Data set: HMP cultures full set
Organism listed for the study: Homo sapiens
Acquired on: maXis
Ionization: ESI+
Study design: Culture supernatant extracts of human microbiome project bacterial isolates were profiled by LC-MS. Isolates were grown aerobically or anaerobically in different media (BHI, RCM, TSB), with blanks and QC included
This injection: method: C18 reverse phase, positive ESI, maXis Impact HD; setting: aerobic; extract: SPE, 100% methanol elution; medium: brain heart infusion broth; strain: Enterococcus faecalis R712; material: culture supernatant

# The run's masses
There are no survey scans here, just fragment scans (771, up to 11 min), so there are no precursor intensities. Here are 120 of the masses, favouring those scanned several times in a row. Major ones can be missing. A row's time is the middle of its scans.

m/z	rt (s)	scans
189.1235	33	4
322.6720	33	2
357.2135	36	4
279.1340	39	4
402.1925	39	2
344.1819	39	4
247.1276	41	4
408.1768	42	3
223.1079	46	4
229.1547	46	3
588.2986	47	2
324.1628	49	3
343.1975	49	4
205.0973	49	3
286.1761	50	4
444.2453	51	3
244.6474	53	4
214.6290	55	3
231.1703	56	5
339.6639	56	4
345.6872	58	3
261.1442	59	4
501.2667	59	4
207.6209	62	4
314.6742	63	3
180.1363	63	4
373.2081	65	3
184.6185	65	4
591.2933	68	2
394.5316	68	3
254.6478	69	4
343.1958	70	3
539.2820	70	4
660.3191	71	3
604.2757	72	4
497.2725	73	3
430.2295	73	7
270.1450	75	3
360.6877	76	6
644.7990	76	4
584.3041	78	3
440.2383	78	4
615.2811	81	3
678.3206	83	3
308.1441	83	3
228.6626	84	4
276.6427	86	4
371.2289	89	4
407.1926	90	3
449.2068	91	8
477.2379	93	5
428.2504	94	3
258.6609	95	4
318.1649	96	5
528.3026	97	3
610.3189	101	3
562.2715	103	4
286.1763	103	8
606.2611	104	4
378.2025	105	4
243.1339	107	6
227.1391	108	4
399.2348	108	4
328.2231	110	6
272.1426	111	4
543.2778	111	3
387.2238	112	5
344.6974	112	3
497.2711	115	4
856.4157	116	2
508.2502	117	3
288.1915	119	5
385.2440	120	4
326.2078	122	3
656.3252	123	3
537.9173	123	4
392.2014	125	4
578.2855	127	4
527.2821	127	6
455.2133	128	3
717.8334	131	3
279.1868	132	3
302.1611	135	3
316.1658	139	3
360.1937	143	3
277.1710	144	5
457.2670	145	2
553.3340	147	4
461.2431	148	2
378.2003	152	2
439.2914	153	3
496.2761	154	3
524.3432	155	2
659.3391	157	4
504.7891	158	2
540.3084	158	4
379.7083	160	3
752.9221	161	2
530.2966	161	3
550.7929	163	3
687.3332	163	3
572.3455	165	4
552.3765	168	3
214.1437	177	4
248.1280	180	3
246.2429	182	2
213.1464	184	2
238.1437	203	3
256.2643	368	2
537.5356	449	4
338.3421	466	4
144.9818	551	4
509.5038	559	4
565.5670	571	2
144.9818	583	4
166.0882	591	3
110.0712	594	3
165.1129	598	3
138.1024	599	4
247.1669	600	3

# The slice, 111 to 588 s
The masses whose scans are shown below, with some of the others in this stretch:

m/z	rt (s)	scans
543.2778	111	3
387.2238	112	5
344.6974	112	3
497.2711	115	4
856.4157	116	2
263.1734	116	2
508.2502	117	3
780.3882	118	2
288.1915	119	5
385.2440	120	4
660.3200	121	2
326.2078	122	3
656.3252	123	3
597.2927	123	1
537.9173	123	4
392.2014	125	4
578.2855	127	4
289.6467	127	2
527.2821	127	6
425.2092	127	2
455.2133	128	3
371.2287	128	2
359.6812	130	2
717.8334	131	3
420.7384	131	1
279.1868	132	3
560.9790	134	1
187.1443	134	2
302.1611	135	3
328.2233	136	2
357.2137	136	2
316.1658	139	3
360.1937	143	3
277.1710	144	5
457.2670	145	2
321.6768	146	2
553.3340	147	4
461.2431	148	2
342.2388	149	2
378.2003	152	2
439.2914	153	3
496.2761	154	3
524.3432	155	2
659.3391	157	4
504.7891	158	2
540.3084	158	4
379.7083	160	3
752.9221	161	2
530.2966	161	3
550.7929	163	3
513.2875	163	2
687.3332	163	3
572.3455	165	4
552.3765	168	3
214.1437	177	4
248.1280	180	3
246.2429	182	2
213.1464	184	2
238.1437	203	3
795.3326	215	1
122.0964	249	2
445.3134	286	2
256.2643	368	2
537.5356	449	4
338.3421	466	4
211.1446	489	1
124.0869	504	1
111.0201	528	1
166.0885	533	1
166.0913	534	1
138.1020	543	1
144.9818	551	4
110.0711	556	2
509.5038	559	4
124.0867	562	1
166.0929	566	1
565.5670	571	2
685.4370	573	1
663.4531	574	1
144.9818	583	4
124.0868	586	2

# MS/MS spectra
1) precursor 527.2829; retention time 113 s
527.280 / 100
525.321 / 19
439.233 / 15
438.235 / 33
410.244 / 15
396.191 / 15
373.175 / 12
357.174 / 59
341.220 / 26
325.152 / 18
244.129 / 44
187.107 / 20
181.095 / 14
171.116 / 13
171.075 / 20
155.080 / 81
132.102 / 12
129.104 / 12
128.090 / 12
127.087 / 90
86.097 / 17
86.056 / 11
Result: Likely formula C23H38N6O8 ([M+H]+, ion C23H39N6O8+). This scan alone may not settle the call.
Assigned peaks: 86.097 C5H12N+ | 127.087 C6H11N2O+ | 132.102 C6H14NO2+ | 155.080 C7H11N2O2+ | 171.075 C7H11N2O3+ | 171.116 C13H15+ | 187.107 C8H15N2O3+ | 244.129 C10H18N3O4+ | 341.220 C21H29N2O2+ | 373.175 C20H25N2O5+ | 396.191 C22H26N3O4+ | 410.244 C22H30N6O2+• | 438.235 C20H32N5O6+ | 439.233 C21H33N3O7+• | 527.280 C23H39N6O8+ (precursor)

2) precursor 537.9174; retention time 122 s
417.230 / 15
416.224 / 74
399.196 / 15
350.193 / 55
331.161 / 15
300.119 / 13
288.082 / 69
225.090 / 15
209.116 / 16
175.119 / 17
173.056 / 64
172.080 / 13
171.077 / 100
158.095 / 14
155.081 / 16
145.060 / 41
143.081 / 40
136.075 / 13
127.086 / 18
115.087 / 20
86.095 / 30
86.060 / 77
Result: Low-mass fragments fit 115.087 C5H11N2O+, 86.095 C5H12N+, 86.060 C4H8NO+. Often a marker: 86.095 (leucine or isoleucine immonium); isomers are possible.

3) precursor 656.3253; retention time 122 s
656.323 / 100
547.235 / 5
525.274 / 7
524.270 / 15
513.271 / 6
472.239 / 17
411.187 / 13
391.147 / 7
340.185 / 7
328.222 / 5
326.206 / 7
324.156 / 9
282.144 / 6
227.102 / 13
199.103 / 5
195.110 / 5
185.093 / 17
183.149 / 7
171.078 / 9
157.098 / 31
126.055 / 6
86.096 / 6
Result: Likely formula C28H45N7O11 ([M+H]+, ion C28H46N7O11+).
Possible structures for C28H45N7O11 [M+H]+ (probability): CCC(C)C(NC(=O)C(CCC(=O)O)NC(=O)C1CCCN1C(=O)C1CCCN1C(=O)C(N)CO)C(=O)NC(CC(N)=O)C(=O)O 0.17 | something else 0.83
Assigned peaks: 86.096 C5H12N+ | 126.055 C6H8NO2+ | 171.078 C10H9N3+• | 183.149 C10H19N2O+ | 185.093 C8H13N2O3+ | 199.103 C4H15N4O5+ | 472.239 C20H34N5O8+ | 656.323 C28H46N7O11+ (precursor)

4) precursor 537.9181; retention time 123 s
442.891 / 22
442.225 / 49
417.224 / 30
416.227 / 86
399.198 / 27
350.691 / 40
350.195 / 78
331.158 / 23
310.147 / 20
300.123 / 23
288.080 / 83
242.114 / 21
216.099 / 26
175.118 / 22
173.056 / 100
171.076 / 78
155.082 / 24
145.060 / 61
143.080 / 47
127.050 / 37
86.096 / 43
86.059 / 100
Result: Low-mass fragments fit 145.060 C5H9N2O3+, 86.096 C5H12N+, 86.059 C4H8NO+. Often a marker: 86.096 (leucine or isoleucine immonium); isomers are possible.

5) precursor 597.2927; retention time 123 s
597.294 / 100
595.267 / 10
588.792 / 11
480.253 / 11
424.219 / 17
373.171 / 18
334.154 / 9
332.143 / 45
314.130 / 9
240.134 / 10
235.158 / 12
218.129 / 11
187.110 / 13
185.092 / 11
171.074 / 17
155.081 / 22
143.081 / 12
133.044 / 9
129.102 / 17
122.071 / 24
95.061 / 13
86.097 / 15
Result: Low-mass fragments fit 95.061 C5H7N2+, 86.097 C5H12N+. Often a marker: 86.097 (leucine or isoleucine immonium); isomers are possible.

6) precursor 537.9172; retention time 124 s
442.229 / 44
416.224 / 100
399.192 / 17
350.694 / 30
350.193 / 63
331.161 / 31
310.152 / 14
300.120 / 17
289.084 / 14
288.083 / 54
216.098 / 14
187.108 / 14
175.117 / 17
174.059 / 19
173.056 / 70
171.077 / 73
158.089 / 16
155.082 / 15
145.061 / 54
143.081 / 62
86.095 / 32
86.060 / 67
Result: Low-mass fragments fit 143.081 C6H11N2O2+, 86.095 C5H12N+, 86.060 C4H8NO+. Often a marker: 86.095 (leucine or isoleucine immonium); isomers are possible.

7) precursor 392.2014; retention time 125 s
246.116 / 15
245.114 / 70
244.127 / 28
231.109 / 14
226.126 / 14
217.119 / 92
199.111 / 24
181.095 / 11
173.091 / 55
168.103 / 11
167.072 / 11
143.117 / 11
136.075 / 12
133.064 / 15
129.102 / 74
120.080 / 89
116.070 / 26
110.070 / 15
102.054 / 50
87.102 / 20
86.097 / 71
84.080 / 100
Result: Low-mass fragments fit 120.080 C8H10N+, 116.070 C5H10NO2+, 102.054 C4H8NO2+, 86.097 C5H12N+, 84.080 C5H10N+. Often a marker: 120.080 (phenylalanine immonium), 86.097 (leucine or isoleucine immonium), 84.080 (lysine or pipecolate immonium); isomers are possible. Tentative formulas, best first: C16H30N3O8+ 0.09.

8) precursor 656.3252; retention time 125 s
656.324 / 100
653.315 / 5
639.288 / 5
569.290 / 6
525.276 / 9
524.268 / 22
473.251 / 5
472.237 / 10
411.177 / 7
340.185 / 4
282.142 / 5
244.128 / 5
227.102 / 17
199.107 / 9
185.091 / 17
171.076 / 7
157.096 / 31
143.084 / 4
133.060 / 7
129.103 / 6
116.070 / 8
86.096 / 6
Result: Tentative composition C28H46N7O11+.
Possible structures for C28H45N7O11 [M+H]+ (probability): CCC(C)C(NC(=O)C(CCC(=O)O)NC(=O)C1CCCN1C(=O)C1CCCN1C(=O)C(N)CO)C(=O)NC(CC(N)=O)C(=O)O 0.32 | CC(C)CC(NC(=O)C(CO)NC(=O)C1CCCN1C(=O)C(N)CC(N)=O)C(=O)NC(CCC(=O)O)C(=O)N1CCCC1C(=O)O 0.04 | something else 0.64
Assigned peaks: 86.096 C5H12N+ | 116.070 C5H10NO2+ | 133.060 C4H9N2O3+ | 157.096 C7H13N2O2+ | 171.076 C7H11N2O3+ | 185.091 C8H13N2O3+ | 199.107 C9H15N2O3+ | 244.128 C10H18N3O4+ | 411.177 C19H27N2O8+ | 569.290 C25H41N6O9+ | 656.324 C28H46N7O11+ (precursor)

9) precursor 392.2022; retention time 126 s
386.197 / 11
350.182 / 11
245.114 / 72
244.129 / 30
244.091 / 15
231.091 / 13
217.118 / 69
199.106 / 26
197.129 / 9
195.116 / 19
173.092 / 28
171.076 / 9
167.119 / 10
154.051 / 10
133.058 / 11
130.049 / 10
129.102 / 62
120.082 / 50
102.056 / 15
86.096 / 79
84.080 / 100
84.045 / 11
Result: Low-mass fragments fit 167.119 C9H15N2O+, 130.049 C5H8NO3+, 86.096 C5H12N+, 84.080 C5H10N+, 84.045 C4H6NO+. Often a marker: 86.096 (leucine or isoleucine immonium), 84.080 (lysine or pipecolate immonium); isomers are possible. Tentative formulas, best first: C16H30N3O8+ 0.15.

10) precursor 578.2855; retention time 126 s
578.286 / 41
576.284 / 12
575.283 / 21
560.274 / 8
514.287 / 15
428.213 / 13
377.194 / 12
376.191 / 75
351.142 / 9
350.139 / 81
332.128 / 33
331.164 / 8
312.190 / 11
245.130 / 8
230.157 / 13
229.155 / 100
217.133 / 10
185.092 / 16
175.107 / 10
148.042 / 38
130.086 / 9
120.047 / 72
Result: Likely formula C24H43N5O9S ([M+H]+, ion C24H44N5O9S+).
Possible structures for C24H43N5O9S [M+H]+ (probability): CC(C)CC(NC(=O)C1CCCN1C(=O)C(CCS(C)=O)NC(=O)C(NC(=O)C(N)C(C)O)C(C)O)C(=O)O (in silico) 0.07 | CCC(C)C(NC(=O)C1CCCN1C(=O)C(CCS(C)=O)NC(=O)C(NC(=O)C(N)C(C)O)C(C)O)C(=O)O (in silico) 0.03 | something else 0.90
Assigned peaks: 120.047 C4H10NOS+ | 130.086 C6H12NO2+ | 148.042 C5H10NO2S+ | 175.107 C7H15N2O3+ | 185.092 C8H13N2O3+ | 217.133 C13H17N2O+ | 229.155 C11H21N2O3+ | 312.190 C15H26N3O4+ | 331.164 C10H27N4O6S+ | 350.139 C13H24N3O6S+ | 560.274 C24H42N5O8S+

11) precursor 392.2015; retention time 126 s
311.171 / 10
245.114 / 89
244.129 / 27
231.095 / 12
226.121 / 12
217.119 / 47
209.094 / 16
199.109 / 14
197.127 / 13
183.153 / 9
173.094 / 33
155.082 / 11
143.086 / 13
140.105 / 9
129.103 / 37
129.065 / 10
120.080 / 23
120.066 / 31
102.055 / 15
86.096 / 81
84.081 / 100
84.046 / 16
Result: Low-mass fragments fit 143.086 C11H11+, 120.066 C4H10NO3+, 102.055 C4H8NO2+, 86.096 C5H12N+, 84.081 C5H10N+. Often a marker: 86.096 (leucine or isoleucine immonium), 84.081 (lysine or pipecolate immonium); isomers are possible. Tentative formulas, best first: C16H30N3O8+ 0.28.

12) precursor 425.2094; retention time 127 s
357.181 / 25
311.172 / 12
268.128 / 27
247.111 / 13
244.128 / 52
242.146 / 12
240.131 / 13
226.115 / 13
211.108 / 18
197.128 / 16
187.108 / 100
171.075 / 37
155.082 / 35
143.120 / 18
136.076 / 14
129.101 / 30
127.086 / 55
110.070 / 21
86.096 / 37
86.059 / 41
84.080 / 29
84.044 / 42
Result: Low-mass fragments fit 136.076 C8H10NO+, 86.096 C5H12N+, 86.059 C4H8NO+, 84.080 C5H10N+, 84.044 C4H6NO+. Often a marker: 86.096 (leucine or isoleucine immonium), 84.080 (lysine or pipecolate immonium), 84.044 (glutamate or glutamine fragment); isomers are possible.

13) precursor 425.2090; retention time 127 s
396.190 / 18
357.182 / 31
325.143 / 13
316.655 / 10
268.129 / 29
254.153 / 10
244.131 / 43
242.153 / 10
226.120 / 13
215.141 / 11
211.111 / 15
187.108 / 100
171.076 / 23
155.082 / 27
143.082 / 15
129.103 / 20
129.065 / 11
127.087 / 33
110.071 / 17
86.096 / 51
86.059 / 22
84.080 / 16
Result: Low-mass fragments fit 86.096 C5H12N+, 86.059 C4H8NO+, 84.080 C5H10N+. Often a marker: 86.096 (leucine or isoleucine immonium), 84.080 (lysine or pipecolate immonium); isomers are possible. Tentative formulas, best first: C24H29N2O5+ 0.09.

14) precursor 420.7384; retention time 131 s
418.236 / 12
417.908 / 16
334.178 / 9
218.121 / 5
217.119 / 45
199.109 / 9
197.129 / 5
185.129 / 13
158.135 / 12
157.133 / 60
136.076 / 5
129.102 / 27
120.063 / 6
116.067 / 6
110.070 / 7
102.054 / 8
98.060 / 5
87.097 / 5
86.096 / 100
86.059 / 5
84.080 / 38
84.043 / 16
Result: Low-mass fragments fit 102.054 C4H8NO2+, 86.096 C5H12N+, 84.080 C5H10N+. Often a marker: 86.096 (leucine or isoleucine immonium), 84.080 (lysine or pipecolate immonium); isomers are possible.

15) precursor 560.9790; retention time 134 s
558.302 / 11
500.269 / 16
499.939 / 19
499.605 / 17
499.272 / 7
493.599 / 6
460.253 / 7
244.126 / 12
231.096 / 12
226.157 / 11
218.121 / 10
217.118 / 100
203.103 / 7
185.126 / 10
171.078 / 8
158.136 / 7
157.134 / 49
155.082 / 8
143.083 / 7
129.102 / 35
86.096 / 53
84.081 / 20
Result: Low-mass fragments fit 157.134 C8H17N2O+, 86.096 C5H12N+, 84.081 C5H10N+. Often a marker: 86.096 (leucine or isoleucine immonium), 84.081 (lysine or pipecolate immonium); isomers are possible.

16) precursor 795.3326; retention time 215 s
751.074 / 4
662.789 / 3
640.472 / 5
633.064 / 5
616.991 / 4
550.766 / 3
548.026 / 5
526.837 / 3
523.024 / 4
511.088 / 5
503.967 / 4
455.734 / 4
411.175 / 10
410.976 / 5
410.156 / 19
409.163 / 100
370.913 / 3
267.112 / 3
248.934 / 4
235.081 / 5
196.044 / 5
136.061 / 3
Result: Likely formula C22H26O6 ([2M+Na]+, ion C44H52NaO12+). This ion alone may not settle the call.
Assigned peaks: 235.081 C9H15O7+ | 511.088 C25H19O12+

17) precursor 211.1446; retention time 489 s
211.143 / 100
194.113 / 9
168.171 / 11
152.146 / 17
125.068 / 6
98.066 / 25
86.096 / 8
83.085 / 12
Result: Tentative composition C11H19N2O2+.

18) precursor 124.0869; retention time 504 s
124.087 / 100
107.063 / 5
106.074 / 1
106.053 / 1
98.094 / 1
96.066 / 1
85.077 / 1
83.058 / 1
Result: Likely formula C6H9N3 ([M+H]+, ion C6H10N3+).

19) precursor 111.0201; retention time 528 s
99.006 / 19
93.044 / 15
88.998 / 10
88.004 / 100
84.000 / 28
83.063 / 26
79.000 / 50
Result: Tentative composition C2H8O3P+. This scan alone may not settle the call. Some main peaks are unassigned, so the spectrum may be mixed.

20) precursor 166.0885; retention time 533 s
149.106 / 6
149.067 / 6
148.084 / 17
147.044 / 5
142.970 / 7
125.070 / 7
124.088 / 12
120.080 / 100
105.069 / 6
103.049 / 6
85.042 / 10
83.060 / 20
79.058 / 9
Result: No annotation.

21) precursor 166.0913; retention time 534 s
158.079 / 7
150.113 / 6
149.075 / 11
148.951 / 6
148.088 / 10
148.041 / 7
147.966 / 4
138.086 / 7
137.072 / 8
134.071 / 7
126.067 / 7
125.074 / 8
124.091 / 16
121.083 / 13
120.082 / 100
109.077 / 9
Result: No confident match or formula.

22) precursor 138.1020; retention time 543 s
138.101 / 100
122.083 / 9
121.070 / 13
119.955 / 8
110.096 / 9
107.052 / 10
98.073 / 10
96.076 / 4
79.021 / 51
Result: Likely formula C7H11N3 ([M+H]+, ion C7H12N3+).

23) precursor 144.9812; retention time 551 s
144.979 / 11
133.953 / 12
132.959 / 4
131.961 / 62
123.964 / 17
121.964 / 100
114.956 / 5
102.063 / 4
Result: Likely inorganic or metal-containing ion.

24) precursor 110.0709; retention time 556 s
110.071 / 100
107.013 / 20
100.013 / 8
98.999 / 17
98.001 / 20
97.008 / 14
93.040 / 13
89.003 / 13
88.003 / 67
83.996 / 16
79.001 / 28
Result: The ion is C5H8N3+. This scan alone may not settle the call. Some main peaks are unassigned, so the spectrum may be mixed.

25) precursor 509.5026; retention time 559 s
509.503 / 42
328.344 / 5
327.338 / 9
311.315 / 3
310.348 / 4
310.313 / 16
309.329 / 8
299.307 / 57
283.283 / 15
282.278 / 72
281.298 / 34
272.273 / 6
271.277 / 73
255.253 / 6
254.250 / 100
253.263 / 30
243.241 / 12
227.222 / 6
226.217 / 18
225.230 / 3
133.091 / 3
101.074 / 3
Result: Tentative composition C32H65N2O2+. This scan alone may not settle the call.

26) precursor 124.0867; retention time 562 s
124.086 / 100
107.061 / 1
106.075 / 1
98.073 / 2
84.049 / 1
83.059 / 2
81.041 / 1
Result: The ion is C6H10N3+.

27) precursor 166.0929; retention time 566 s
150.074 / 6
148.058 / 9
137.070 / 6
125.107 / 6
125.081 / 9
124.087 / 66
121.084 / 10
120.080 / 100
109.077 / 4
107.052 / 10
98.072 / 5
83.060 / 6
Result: Not annotated.

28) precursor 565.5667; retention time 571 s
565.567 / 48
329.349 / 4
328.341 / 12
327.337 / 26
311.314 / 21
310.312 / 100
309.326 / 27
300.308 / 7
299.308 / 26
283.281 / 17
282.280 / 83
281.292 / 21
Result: The ion is C36H73N2O2+.

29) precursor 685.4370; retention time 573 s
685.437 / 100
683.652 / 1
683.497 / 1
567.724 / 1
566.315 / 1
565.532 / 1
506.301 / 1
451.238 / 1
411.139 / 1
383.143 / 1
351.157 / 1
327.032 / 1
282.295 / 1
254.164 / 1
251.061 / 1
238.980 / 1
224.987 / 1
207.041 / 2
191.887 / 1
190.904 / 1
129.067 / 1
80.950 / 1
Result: Tentative composition C42H63NaO4P+. This scan alone may not settle the call.

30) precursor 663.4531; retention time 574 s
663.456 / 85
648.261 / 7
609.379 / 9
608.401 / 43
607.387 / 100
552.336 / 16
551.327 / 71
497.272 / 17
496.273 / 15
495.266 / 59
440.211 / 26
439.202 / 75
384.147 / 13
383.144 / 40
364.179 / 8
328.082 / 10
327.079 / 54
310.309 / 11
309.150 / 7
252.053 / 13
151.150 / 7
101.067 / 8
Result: Level 3: C42H63O4P | [M+H]+ | Tris(2,4-di-tert-butylphenyl)phosphate or isomer | c1(OP(=O)(Oc2ccc(C(C)(C)C)cc2C(C)(C)C)Oc2ccc(C(C)(C)C)cc2C(C)(C)C)ccc(C(C)(C)C)cc1C(C)(C)C.
Assigned peaks: 439.202 C26H32O4P+ | 440.211 C26H33O4P+• | 495.266 C30H40O4P+ | 496.273 C30H41O4P+• | 551.327 C34H48O4P+ | 552.336 C34H49O4P+• | 607.387 C38H56O4P+ | 608.401 C38H57O4P+• | 663.456 C42H64O4P+ (precursor)

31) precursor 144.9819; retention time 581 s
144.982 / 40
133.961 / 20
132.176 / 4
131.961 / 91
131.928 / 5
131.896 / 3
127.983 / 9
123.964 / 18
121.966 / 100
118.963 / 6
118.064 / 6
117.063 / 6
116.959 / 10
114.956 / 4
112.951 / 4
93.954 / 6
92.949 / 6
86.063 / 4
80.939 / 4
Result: Likely inorganic or metal-containing ion.

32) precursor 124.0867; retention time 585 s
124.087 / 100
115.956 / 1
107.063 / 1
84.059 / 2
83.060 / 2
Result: The ion is C6H10N3+.

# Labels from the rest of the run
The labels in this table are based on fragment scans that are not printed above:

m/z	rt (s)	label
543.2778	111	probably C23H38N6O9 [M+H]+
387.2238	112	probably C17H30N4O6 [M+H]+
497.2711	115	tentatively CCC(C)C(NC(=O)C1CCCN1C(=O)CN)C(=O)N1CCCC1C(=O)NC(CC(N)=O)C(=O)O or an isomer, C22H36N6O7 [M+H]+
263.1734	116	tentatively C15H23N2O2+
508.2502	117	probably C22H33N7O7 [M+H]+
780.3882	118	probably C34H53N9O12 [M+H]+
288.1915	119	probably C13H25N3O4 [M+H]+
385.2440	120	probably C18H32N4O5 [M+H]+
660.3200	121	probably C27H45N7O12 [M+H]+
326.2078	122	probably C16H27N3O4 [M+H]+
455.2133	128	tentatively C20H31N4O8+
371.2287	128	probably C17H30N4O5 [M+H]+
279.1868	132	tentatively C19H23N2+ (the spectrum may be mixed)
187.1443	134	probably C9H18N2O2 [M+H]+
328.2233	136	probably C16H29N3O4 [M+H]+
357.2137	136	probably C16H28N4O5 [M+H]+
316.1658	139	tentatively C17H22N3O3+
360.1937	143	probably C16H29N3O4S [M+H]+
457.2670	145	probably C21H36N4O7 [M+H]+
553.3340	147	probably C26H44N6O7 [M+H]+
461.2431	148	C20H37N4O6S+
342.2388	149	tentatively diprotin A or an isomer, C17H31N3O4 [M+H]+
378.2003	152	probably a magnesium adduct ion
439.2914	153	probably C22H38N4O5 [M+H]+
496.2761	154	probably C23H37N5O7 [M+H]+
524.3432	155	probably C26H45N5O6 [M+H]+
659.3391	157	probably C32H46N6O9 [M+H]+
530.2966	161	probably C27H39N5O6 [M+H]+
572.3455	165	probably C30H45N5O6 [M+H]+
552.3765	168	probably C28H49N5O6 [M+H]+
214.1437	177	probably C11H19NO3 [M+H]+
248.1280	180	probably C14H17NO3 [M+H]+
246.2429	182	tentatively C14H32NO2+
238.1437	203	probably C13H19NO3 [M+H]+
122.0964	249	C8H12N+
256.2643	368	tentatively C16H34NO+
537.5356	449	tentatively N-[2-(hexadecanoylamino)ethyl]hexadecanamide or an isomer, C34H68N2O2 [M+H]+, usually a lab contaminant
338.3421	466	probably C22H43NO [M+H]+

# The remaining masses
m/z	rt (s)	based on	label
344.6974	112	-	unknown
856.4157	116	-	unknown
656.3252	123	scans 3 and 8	probably C28H45N7O11 [M+H]+
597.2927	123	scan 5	unknown
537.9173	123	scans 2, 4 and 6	unknown
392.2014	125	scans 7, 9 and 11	unknown
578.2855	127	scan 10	probably C24H43N5O9S [M+H]+
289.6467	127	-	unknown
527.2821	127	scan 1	probably C23H38N6O8 [M+H]+
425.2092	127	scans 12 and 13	unknown
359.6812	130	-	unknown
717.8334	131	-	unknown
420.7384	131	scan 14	unknown
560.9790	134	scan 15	unknown
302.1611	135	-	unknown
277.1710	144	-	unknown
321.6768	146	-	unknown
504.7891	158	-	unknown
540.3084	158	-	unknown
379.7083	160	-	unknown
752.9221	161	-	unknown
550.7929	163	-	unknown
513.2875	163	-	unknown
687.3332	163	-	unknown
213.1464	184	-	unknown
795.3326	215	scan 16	probably C22H26O6 [2M+Na]+
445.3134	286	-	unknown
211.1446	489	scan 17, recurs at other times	tentatively C11H19N2O2+ (perhaps background, or a peak's tail)
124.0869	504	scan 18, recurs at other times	probably C6H9N3 [M+H]+ (perhaps background, or a peak's tail)
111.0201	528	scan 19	tentatively C2H8O3P+ (the spectrum may be mixed)
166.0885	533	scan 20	unknown
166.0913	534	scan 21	unknown
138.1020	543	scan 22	probably C7H11N3 [M+H]+
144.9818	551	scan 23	probably an inorganic or metal-containing ion
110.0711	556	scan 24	probably C5H8N3+ (the spectrum may be mixed)
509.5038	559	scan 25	tentatively C32H65N2O2+
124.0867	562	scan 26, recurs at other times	probably C6H10N3+ (perhaps background, or a peak's tail)
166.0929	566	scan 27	unknown
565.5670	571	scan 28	probably C36H73N2O2+
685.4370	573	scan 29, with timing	probably [M+Na]+ of the molecule that gives 663.4531 (tentatively Tris(2,4-di-tert-butylphenyl)phosphate or an isomer), usually a lab contaminant
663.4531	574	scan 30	tentatively Tris(2,4-di-tert-butylphenyl)phosphate or an isomer, C42H63O4P [M+H]+, usually a lab contaminant
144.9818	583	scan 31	probably an inorganic or metal-containing ion
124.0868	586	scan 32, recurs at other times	probably C6H10N3+ (perhaps background, or a peak's tail)

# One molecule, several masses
- At 574 s, 2 masses probably come from one molecule, tentatively Tris(2,4-di-tert-butylphenyl)phosphate or an isomer (C42H63O4P), usually a lab contaminant: 663.4531 [M+H]+ and 685.4370 [M+Na]+.